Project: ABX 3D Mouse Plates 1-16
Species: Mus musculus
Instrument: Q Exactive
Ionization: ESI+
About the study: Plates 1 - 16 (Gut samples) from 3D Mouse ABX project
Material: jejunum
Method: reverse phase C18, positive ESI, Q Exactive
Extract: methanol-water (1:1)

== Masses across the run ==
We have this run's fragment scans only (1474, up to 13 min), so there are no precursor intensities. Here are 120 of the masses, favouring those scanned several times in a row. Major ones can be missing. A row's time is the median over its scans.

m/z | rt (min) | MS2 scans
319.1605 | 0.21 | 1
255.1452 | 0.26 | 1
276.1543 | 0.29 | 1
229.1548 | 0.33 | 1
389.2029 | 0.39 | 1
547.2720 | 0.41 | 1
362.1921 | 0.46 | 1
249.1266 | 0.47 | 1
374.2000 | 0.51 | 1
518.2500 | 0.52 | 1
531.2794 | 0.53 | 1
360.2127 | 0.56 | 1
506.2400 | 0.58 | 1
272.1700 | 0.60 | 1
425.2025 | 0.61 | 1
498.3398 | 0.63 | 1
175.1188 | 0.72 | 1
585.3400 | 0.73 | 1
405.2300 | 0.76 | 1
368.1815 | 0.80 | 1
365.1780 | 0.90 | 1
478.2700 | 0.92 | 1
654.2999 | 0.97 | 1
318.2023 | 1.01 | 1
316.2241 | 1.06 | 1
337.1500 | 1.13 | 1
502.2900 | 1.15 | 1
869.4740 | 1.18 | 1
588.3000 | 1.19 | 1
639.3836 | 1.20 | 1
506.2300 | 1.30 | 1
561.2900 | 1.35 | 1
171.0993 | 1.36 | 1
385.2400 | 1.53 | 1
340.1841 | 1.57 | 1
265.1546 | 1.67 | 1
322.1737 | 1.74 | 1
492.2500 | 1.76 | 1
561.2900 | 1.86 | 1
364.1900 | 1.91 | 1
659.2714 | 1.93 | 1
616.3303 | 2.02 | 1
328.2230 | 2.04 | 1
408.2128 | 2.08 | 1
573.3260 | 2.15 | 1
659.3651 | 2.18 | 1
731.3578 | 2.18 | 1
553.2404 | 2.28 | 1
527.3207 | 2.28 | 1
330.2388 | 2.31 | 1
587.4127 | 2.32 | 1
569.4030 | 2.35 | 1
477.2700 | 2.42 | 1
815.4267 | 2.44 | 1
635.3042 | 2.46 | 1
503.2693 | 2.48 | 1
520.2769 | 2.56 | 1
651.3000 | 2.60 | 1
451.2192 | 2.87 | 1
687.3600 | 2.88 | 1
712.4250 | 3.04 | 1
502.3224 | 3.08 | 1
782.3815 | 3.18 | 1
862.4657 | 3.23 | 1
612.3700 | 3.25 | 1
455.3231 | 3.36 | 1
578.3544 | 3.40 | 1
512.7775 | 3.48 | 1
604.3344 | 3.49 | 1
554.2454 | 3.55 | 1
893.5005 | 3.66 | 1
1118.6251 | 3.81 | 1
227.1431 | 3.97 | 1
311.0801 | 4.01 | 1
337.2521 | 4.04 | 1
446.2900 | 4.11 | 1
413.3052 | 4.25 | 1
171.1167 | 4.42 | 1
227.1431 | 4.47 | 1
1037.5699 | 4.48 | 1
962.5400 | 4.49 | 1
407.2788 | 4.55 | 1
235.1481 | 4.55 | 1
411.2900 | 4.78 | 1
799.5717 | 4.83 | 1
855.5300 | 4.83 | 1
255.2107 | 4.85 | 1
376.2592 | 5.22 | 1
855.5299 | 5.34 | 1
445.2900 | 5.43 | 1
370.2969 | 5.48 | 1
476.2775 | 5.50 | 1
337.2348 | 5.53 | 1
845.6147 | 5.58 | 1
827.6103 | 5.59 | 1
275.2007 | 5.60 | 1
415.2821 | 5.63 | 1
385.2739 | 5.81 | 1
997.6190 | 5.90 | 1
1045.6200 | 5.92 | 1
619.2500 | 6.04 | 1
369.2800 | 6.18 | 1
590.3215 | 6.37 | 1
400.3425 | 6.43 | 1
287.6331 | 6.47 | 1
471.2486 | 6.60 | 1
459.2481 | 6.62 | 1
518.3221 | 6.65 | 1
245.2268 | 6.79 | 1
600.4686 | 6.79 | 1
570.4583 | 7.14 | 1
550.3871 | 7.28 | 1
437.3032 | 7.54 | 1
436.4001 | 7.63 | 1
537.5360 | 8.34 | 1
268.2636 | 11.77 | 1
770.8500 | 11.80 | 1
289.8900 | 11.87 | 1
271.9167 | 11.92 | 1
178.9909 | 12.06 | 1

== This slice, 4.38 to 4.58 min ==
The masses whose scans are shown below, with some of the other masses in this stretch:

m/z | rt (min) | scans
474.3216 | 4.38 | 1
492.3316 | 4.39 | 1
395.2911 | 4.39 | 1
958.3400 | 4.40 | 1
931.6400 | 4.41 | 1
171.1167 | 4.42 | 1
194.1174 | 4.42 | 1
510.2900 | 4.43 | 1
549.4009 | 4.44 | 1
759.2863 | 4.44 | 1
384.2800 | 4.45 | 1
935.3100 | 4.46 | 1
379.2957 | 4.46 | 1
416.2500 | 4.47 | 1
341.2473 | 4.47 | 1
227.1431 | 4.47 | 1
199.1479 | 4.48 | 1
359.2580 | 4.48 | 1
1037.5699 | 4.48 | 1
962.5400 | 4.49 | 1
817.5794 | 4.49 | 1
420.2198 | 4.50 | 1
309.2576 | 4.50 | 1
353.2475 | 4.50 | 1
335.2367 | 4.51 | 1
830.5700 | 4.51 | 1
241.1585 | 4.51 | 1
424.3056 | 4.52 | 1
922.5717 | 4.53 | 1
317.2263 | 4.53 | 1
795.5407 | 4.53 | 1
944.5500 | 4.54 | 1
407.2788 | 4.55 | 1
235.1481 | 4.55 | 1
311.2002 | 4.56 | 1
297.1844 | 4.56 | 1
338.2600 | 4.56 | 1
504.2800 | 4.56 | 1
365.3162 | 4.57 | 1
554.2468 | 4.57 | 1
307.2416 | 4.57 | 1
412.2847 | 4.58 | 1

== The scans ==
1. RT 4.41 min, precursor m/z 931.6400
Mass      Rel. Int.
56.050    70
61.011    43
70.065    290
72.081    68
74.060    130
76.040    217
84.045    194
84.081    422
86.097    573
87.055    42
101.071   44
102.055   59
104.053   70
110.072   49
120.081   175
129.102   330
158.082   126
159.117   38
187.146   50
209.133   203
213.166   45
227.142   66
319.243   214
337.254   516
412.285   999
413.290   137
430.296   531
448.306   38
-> Low-mass fragments fit 158.082 C7H12NO3+, 120.081 C8H10N+, 102.055 C4H8NO2+, 86.097 C5H12N+, 84.081 C5H10N+, 84.045 C4H6NO+, 76.040 C2H6NO2+, 74.060 C3H8NO+, 72.081 C4H10N+, 70.065 C4H8N+, 56.050 C3H6N+. Possible markers: 120.081 (phenylalanine immonium), 86.097 (leucine or isoleucine immonium), 84.081 (lysine or pipecolate immonium). No confident formula. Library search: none.

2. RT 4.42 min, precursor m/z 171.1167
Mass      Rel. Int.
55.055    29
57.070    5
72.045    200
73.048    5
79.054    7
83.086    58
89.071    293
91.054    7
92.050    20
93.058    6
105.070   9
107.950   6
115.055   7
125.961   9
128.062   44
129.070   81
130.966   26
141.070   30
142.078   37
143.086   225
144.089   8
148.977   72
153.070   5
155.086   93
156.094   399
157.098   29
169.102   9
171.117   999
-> Composition C13H15+; not identified further.
Peaks: 55.055 C4H7+; 83.086 C6H11+ (C7H4 lost); 128.062 C10H8+•; 129.070 C10H9+ (C3H6 lost); 141.070 C11H9+ (C2H6 lost); 143.086 C11H11+ (C2H4 lost); 155.086 C12H11+ (CH4 lost); 156.094 C12H12+•; 171.117 precursor

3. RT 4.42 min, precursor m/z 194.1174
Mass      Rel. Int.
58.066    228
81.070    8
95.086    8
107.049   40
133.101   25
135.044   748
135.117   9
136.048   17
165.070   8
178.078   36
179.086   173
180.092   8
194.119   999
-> Tentatively (4-carboxyphenyl)methyl-trimethylazanium, C[N+](C)(C)Cc1ccc(C(=O)O)cc1 (C11H16NO2, [M]+).
Candidates for C11H16NO2 [M]+, with the chance of each: (4-carboxyphenyl)methyl-trimethylazanium, C[N+](C)(C)Cc1ccc(C(=O)O)cc1 0.56; (3-carboxyphenyl)methyl-trimethylazanium, C[N+](C)(C)Cc1cccc(C(=O)O)c1 0.06; other 0.38
Peaks: 58.066 C3H8N+; 107.049 C7H7O+ (C4H9NO lost); 135.044 C8H7O2+ (C3H9N lost); 194.119 precursor

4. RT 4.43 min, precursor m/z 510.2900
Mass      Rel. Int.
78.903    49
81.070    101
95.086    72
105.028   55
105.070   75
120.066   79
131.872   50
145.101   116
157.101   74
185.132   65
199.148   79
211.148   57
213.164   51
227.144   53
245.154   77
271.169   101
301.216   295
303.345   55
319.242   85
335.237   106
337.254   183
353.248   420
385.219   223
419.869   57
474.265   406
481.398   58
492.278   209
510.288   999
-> Low-mass fragments fit 157.101 C12H13+, 145.101 C11H13+, 120.066 C4H10NO3+, 105.070 C8H9+, 95.086 C7H11+, 81.070 C6H9+. No confident formula. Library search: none.

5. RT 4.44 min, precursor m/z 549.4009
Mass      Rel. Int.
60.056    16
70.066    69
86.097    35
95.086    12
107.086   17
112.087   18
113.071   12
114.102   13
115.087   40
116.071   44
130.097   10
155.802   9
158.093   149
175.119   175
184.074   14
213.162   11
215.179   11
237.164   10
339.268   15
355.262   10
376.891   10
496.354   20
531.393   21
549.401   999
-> Likely formula C30H52N4O5 ([M+H]+, ion C30H53N4O5+). Likely class: Steroids and steroid derivatives.
Peaks: 70.066 C4H8N+; 86.097 C5H12N+; 95.086 C7H11+; 107.086 C8H11+; 112.087 C5H10N3+; 113.071 C5H9N2O+; 114.102 C5H12N3+; 115.087 C5H11N2O+; 116.071 C5H10NO2+; 130.097 C5H12N3O+; 158.093 C6H12N3O2+; 175.119 C6H15N4O2+; 215.179 C16H23+; 237.164 C18H21+; 339.268 C24H35O+; 496.354 C30H46N3O3+ (2 H2O + NH3 lost); 531.393 C30H51N4O4+ (H2O lost); 549.401 precursor

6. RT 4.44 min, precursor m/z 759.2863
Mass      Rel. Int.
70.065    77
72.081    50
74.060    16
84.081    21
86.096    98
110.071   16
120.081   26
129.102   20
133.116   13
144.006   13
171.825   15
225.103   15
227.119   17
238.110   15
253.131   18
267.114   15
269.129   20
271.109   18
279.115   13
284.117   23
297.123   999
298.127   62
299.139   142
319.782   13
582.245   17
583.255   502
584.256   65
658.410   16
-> Tentative composition C39H43N4O12+. Likely class: Tetrapyrroles and derivatives.
Peaks: 70.065 C4H8N+; 72.081 C4H10N+; 86.096 C5H12N+; 297.123 C17H17N2O3+; 299.139 C17H19N2O3+; 583.255 C33H35N4O6+

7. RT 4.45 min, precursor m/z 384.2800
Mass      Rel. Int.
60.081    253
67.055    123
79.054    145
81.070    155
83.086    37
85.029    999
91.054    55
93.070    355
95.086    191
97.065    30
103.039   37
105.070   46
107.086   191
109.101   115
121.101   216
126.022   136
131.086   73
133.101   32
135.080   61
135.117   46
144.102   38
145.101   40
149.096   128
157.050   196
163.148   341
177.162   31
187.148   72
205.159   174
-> Low-mass fragments fit 163.148 C12H19+, 157.050 C7H9O4+, 149.096 C10H13O+, 135.080 C9H11O+, 131.086 C10H11+, 121.101 C9H13+, 109.101 C8H13+, 107.086 C8H11+, 95.086 C7H11+, 93.070 C7H9+, 91.054 C7H7+, 85.029 C4H5O2+, 81.070 C6H9+, 79.054 C6H7+, 67.055 C5H7+, 60.081 C3H10N+. Possible markers: 85.029 (the acylcarnitine marker). No confident formula. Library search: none.

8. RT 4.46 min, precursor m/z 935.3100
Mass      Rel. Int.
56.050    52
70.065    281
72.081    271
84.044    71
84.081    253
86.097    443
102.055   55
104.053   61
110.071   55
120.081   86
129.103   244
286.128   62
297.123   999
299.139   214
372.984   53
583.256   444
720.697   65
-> Low-mass fragments fit 120.081 C8H10N+, 110.071 C5H8N3+, 102.055 C4H8NO2+, 86.097 C5H12N+, 84.081 C5H10N+, 84.044 C4H6NO+, 72.081 C4H10N+, 70.065 C4H8N+, 56.050 C3H6N+. Possible markers: 86.097 (leucine or isoleucine immonium), 84.081 (lysine or pipecolate immonium), 70.065 (proline immonium). No confident formula. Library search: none.

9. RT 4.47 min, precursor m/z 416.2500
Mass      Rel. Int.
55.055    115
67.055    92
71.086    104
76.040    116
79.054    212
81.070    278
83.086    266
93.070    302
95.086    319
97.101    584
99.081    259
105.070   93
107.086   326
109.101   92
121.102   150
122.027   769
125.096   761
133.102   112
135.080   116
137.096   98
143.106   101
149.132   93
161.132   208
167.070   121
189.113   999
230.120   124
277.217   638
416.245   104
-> Low-mass fragments fit 149.132 C11H17+, 137.096 C9H13O+, 135.080 C9H11O+, 133.102 C10H13+, 125.096 C8H13O+, 121.102 C9H13+, 109.101 C8H13+, 107.086 C8H11+, 105.070 C8H9+, 99.081 C6H11O+, 97.101 C7H13+, 95.086 C7H11+, 93.070 C7H9+, 83.086 C6H11+, 81.070 C6H9+, 79.054 C6H7+, 76.040 C2H6NO2+, 71.086 C5H11+, 67.055 C5H7+, 55.055 C4H7+. No confident formula. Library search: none.

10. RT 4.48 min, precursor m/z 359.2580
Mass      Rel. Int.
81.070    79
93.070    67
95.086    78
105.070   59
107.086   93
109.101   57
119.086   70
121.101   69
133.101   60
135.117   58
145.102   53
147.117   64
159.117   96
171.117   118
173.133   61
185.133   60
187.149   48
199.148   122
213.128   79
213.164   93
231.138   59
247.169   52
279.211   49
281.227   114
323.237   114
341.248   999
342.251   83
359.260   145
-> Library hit: CC(CC(=O)O)C1CCC2C3C(O)CC4CC(O)CCC4(C)C3CC(O)C12C; C23H38O5; [M+H-2H2O]+.
Peaks: 105.070 C8H9+; 107.086 C8H11+; 119.086 C9H11+; 121.101 C9H13+; 133.101 C10H13+; 135.117 C10H15+; 145.102 C11H13+; 147.117 C11H15+; 159.117 C12H15+; 171.117 C13H15+; 173.133 C13H17+; 185.133 C14H17+; 187.149 C14H19+; 199.148 C15H19+; 213.128 C15H17O+; 213.164 C16H21+; 231.138 C15H19O2+; 247.169 C16H23O2+; 279.211 C21H27+; 281.227 C21H29+ (C2H6O3 lost); 323.237 C23H31O+ (2 H2O lost); 341.248 C23H33O2+ (H2O lost); 359.260 precursor

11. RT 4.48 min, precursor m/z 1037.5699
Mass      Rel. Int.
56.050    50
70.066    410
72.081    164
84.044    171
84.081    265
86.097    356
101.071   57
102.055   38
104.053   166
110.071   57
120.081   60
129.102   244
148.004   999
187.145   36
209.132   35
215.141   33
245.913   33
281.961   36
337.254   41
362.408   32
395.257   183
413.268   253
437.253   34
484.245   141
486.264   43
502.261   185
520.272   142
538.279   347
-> Low-mass fragments fit 120.081 C8H10N+, 110.071 C5H8N3+, 101.071 C4H9N2O+, 86.097 C5H12N+, 84.081 C5H10N+, 84.044 C4H6NO+, 72.081 C4H10N+, 70.066 C4H8N+, 56.050 C3H6N+. Possible markers: 86.097 (leucine or isoleucine immonium), 84.081 (lysine or pipecolate immonium), 84.044 (glutamate or glutamine fragment). No confident formula. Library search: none.

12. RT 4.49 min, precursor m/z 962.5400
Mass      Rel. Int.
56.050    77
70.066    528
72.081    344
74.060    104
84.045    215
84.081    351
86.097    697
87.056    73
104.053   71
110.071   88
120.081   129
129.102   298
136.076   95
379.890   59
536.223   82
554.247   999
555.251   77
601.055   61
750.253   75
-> Low-mass fragments fit 136.076 C8H10NO+, 120.081 C8H10N+, 110.071 C5H8N3+, 87.056 C3H7N2O+, 86.097 C5H12N+, 84.081 C5H10N+, 84.045 C4H6NO+, 74.060 C3H8NO+, 72.081 C4H10N+, 70.066 C4H8N+, 56.050 C3H6N+. Possible markers: 86.097 (leucine or isoleucine immonium), 84.081 (lysine or pipecolate immonium), 84.045 (glutamate or glutamine fragment). No confident formula. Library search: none.

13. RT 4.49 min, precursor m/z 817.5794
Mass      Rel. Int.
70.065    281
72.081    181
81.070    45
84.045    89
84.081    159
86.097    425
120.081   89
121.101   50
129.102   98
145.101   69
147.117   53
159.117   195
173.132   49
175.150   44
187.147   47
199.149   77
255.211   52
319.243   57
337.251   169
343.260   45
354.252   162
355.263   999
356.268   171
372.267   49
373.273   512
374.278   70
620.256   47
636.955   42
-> Low-mass fragments fit 159.117 C12H15+, 147.117 C11H15+, 145.101 C11H13+, 121.101 C9H13+, 120.081 C8H10N+, 86.097 C5H12N+, 84.081 C5H10N+, 84.045 C4H6NO+, 72.081 C4H10N+, 70.065 C4H8N+. Possible markers: 86.097 (leucine or isoleucine immonium), 84.081 (lysine or pipecolate immonium), 70.065 (proline immonium). No confident formula. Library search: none.

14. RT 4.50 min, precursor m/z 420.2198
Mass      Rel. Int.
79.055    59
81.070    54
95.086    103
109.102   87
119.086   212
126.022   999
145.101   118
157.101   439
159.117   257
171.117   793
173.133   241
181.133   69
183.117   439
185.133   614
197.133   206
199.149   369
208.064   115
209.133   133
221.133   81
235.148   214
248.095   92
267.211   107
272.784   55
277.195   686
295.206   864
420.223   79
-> Tentative formulas, best first: C23H34NO4S+ 0.74. Top candidate: [M+H]+ of C23H33NO4S. If C23H34NO4S+: assigned product ions: 295.206 C21H27O+, 277.195 C21H25+, 267.211 C20H27+, 248.095 C10H18NO4S+, 235.148 C18H19+, 221.133 C17H17+, 209.133 C16H17+, 208.064 C7H14NO4S+, 199.149 C15H19+, 197.133 C15H17+, 185.133 C14H17+, 183.117 C14H15+, 173.133 C13H17+, 171.117 C13H15+, 159.117 C12H15+, 157.101 C12H13+, 145.101 C11H13+, 126.022 C2H8NO3S+, 119.086 C9H11+, 109.102 C8H13+, 95.086 C7H11+, 81.070 C6H9+, 79.055 C6H7+. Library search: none. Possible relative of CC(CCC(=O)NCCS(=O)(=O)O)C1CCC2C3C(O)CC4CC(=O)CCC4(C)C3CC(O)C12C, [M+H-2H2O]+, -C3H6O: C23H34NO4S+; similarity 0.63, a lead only.

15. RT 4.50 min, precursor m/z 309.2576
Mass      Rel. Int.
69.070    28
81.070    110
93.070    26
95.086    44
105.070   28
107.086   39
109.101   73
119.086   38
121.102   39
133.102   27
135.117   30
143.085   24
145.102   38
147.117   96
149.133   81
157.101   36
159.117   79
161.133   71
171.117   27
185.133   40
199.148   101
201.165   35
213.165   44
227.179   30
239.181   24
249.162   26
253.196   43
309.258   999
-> Likely formula C23H36O2 ([M+H-2H2O]+, ion C23H33+).
Peaks: 69.070 C5H9+; 81.070 C6H9+; 93.070 C7H9+; 95.086 C7H11+; 105.070 C8H9+; 107.086 C8H11+; 109.101 C8H13+; 119.086 C9H11+; 121.102 C9H13+; 133.102 C10H13+; 135.117 C10H15+; 143.085 C11H11+; 145.102 C11H13+; 147.117 C11H15+; 149.133 C11H17+; 157.101 C12H13+; 159.117 C12H15+; 161.133 C12H17+; 171.117 C13H15+; 185.133 C14H17+; 199.148 C15H19+; 201.165 C15H21+; 213.165 C16H21+ (C7H12 lost); 227.179 C17H23+ (C6H10 lost); 253.196 C19H25+ (C4H8 lost); 309.258 precursor

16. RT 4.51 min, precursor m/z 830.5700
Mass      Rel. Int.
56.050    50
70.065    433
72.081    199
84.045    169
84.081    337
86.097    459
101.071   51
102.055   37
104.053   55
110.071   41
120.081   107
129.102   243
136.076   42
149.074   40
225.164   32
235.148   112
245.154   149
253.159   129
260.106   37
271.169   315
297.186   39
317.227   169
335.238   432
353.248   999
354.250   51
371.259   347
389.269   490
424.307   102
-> Low-mass fragments fit 120.081 C8H10N+, 101.071 C4H9N2O+, 86.097 C5H12N+, 84.081 C5H10N+, 84.045 C4H6NO+, 72.081 C4H10N+, 70.065 C4H8N+, 56.050 C3H6N+. Possible markers: 86.097 (leucine or isoleucine immonium), 84.081 (lysine or pipecolate immonium), 84.045 (glutamate or glutamine fragment). No confident formula. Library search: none.

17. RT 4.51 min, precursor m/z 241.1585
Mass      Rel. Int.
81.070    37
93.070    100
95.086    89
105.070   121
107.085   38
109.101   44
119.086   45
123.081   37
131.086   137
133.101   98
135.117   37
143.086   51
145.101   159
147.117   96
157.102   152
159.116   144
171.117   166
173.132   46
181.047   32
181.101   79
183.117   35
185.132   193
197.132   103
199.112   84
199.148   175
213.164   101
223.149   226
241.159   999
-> Composition C17H21O+; not identified further.
Peaks: 81.070 C6H9+; 93.070 C7H9+; 95.086 C7H11+; 105.070 C8H9+; 107.085 C8H11+; 109.101 C8H13+; 119.086 C9H11+; 123.081 C8H11O+; 131.086 C10H11+; 133.101 C10H13+; 135.117 C10H15+; 143.086 C11H11+ (C6H10O lost); 145.101 C11H13+ (C6H8O lost); 147.117 C11H15+ (C6H6O lost); 157.102 C12H13+ (C5H8O lost); 159.116 C12H15+ (C5H6O lost); 171.117 C13H15+ (C4H6O lost); 173.132 C13H17+ (C4H4O lost); 181.101 C14H13+ (C3H8O lost); 183.117 C14H15+ (C3H6O lost); 185.132 C14H17+ (C3H4O lost); 197.132 C15H17+ (C2H4O lost); 199.112 C14H15O+ (C3H6 lost); 199.148 C15H19+ (C2H2O lost); 213.164 C16H21+ (CO lost); 223.149 C17H19+ (H2O lost); 241.159 precursor

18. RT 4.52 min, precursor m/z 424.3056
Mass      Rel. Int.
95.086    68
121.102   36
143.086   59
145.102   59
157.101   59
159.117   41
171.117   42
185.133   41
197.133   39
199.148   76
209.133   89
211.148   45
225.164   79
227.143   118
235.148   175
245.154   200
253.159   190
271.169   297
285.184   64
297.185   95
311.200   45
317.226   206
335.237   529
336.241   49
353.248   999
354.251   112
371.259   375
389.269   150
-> Tentatively 7-Ketodeoxycholic acid, CC(CCC(=O)O)C1CCC2C3C(=O)CC4CC(O)CCC4(C)C3CC(O)C12C (C24H38O5, [M+NH4]+). Likely class: Steroids and steroid derivatives.
Candidates for C24H38O5 [M+NH4]+, with the chance of each: 7-Ketodeoxycholic acid, CC(CCC(=O)O)C1CCC2C3C(=O)CC4CC(O)CCC4(C)C3CC(O)C12C 0.67; other 0.33
Peaks: 95.086 C7H11+; 143.086 C11H11+; 145.102 C11H13+; 157.101 C12H13+; 159.117 C12H15+; 171.117 C13H15+; 185.133 C14H17+; 199.148 C15H19+; 209.133 C16H17+; 211.148 C16H19+; 225.164 C17H21+; 227.143 C16H19O+; 311.200 C21H27O2+; 335.237 C24H31O+; 353.248 C24H33O2+; 371.259 C24H35O3+ (2 H2O + NH3 lost); 389.269 C24H37O4+ (H2O + NH3 lost)

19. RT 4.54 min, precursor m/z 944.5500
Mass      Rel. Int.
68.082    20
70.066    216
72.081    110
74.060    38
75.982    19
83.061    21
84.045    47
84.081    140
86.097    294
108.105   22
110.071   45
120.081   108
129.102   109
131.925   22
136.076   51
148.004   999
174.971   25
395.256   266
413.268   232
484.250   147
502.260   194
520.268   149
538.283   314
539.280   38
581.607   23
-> Low-mass fragments fit 136.076 C8H10NO+, 120.081 C8H10N+, 86.097 C5H12N+, 84.081 C5H10N+, 72.081 C4H10N+, 70.066 C4H8N+. Possible markers: 86.097 (leucine or isoleucine immonium), 70.066 (proline immonium). No confident formula. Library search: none.

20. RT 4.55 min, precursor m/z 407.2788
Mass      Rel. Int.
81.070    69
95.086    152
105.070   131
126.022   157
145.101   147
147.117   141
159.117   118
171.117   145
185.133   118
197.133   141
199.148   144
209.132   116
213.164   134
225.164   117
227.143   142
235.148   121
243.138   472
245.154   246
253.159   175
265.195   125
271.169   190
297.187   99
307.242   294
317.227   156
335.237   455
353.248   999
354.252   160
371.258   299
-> Elutes with scan 18, and the two masses fit one molecule, C24H38O5, as [M+NH4]+ there and [M+H]+ here. Without that clue: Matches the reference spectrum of 3-alpha-7-beta-12-keto. Formula C24H38O5, ion [M+H]+, structure CC(CCC(=O)O)C1CCC2C3C(O)CC4CC(O)CCC4(C)C3CC(=O)C12C.
Peaks: 81.070 C6H9+; 95.086 C7H11+; 105.070 C8H9+; 145.101 C11H13+; 147.117 C11H15+; 159.117 C12H15+; 171.117 C13H15+; 185.133 C14H17+; 197.133 C15H17+; 199.148 C15H19+; 209.132 C16H17+; 213.164 C16H21+; 245.154 C16H21O2+; 307.242 C23H31+; 317.227 C24H29+; 335.237 C24H31O+; 353.248 C24H33O2+ (3 H2O lost); 371.258 C24H35O3+ (2 H2O lost)

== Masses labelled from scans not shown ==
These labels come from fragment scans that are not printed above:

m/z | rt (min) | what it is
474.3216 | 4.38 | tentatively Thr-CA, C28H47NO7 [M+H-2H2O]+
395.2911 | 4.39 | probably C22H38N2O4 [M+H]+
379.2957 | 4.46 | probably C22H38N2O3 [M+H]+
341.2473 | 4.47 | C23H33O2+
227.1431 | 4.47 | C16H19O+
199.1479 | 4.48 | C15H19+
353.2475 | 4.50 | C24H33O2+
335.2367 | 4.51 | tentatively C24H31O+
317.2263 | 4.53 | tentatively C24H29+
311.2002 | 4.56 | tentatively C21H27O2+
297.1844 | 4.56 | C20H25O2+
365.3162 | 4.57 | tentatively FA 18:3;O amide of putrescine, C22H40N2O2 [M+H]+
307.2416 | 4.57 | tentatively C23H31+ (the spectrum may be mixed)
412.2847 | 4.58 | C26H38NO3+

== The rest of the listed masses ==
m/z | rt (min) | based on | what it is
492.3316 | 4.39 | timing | probably [M+H-H2O]+ of the molecule that gives 474.3216 (tentatively Thr-CA)
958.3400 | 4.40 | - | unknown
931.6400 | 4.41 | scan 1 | unknown
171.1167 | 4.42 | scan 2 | C13H15+
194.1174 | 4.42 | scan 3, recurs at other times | tentatively (4-carboxyphenyl)methyl-trimethylazanium, C11H16NO2 [M]+, usually a lab contaminant (perhaps background, or a peak's tail)
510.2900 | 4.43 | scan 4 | unknown
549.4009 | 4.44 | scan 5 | probably C30H52N4O5 [M+H]+
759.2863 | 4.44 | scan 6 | tentatively C39H43N4O12+
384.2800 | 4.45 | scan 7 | unknown
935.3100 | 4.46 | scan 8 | unknown
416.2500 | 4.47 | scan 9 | unknown
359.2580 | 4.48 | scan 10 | putatively CC(CC(=O)O)C1CCC2C3C(O)CC4CC(O)CCC4(C)C3CC(O)C12C, C23H38O5 [M+H-2H2O]+
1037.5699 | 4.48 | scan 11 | unknown
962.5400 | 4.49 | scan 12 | unknown
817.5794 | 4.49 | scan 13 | unknown
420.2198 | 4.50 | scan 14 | unknown
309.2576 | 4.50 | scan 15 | probably C23H36O2 [M+H-2H2O]+
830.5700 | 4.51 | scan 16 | unknown
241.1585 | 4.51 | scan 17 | C17H21O+
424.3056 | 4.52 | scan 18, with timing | tentatively 7-Ketodeoxycholic acid, C24H38O5 [M+NH4]+, though it may just be [M+NH4]+ of the molecule that gives 407.2788 (putatively 3-alpha-7-beta-12-keto)
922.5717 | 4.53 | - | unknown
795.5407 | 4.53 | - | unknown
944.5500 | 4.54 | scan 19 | unknown
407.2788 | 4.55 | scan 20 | putatively 3-alpha-7-beta-12-keto, C24H38O5 [M+H]+
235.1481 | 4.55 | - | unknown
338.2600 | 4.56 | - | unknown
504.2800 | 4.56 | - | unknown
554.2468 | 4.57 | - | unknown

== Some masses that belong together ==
- At 4.38 min, 2 masses probably come from one molecule, tentatively Thr-CA (C28H47NO7): 474.3216 [M+H-2H2O]+ and 492.3316 [M+H-H2O]+.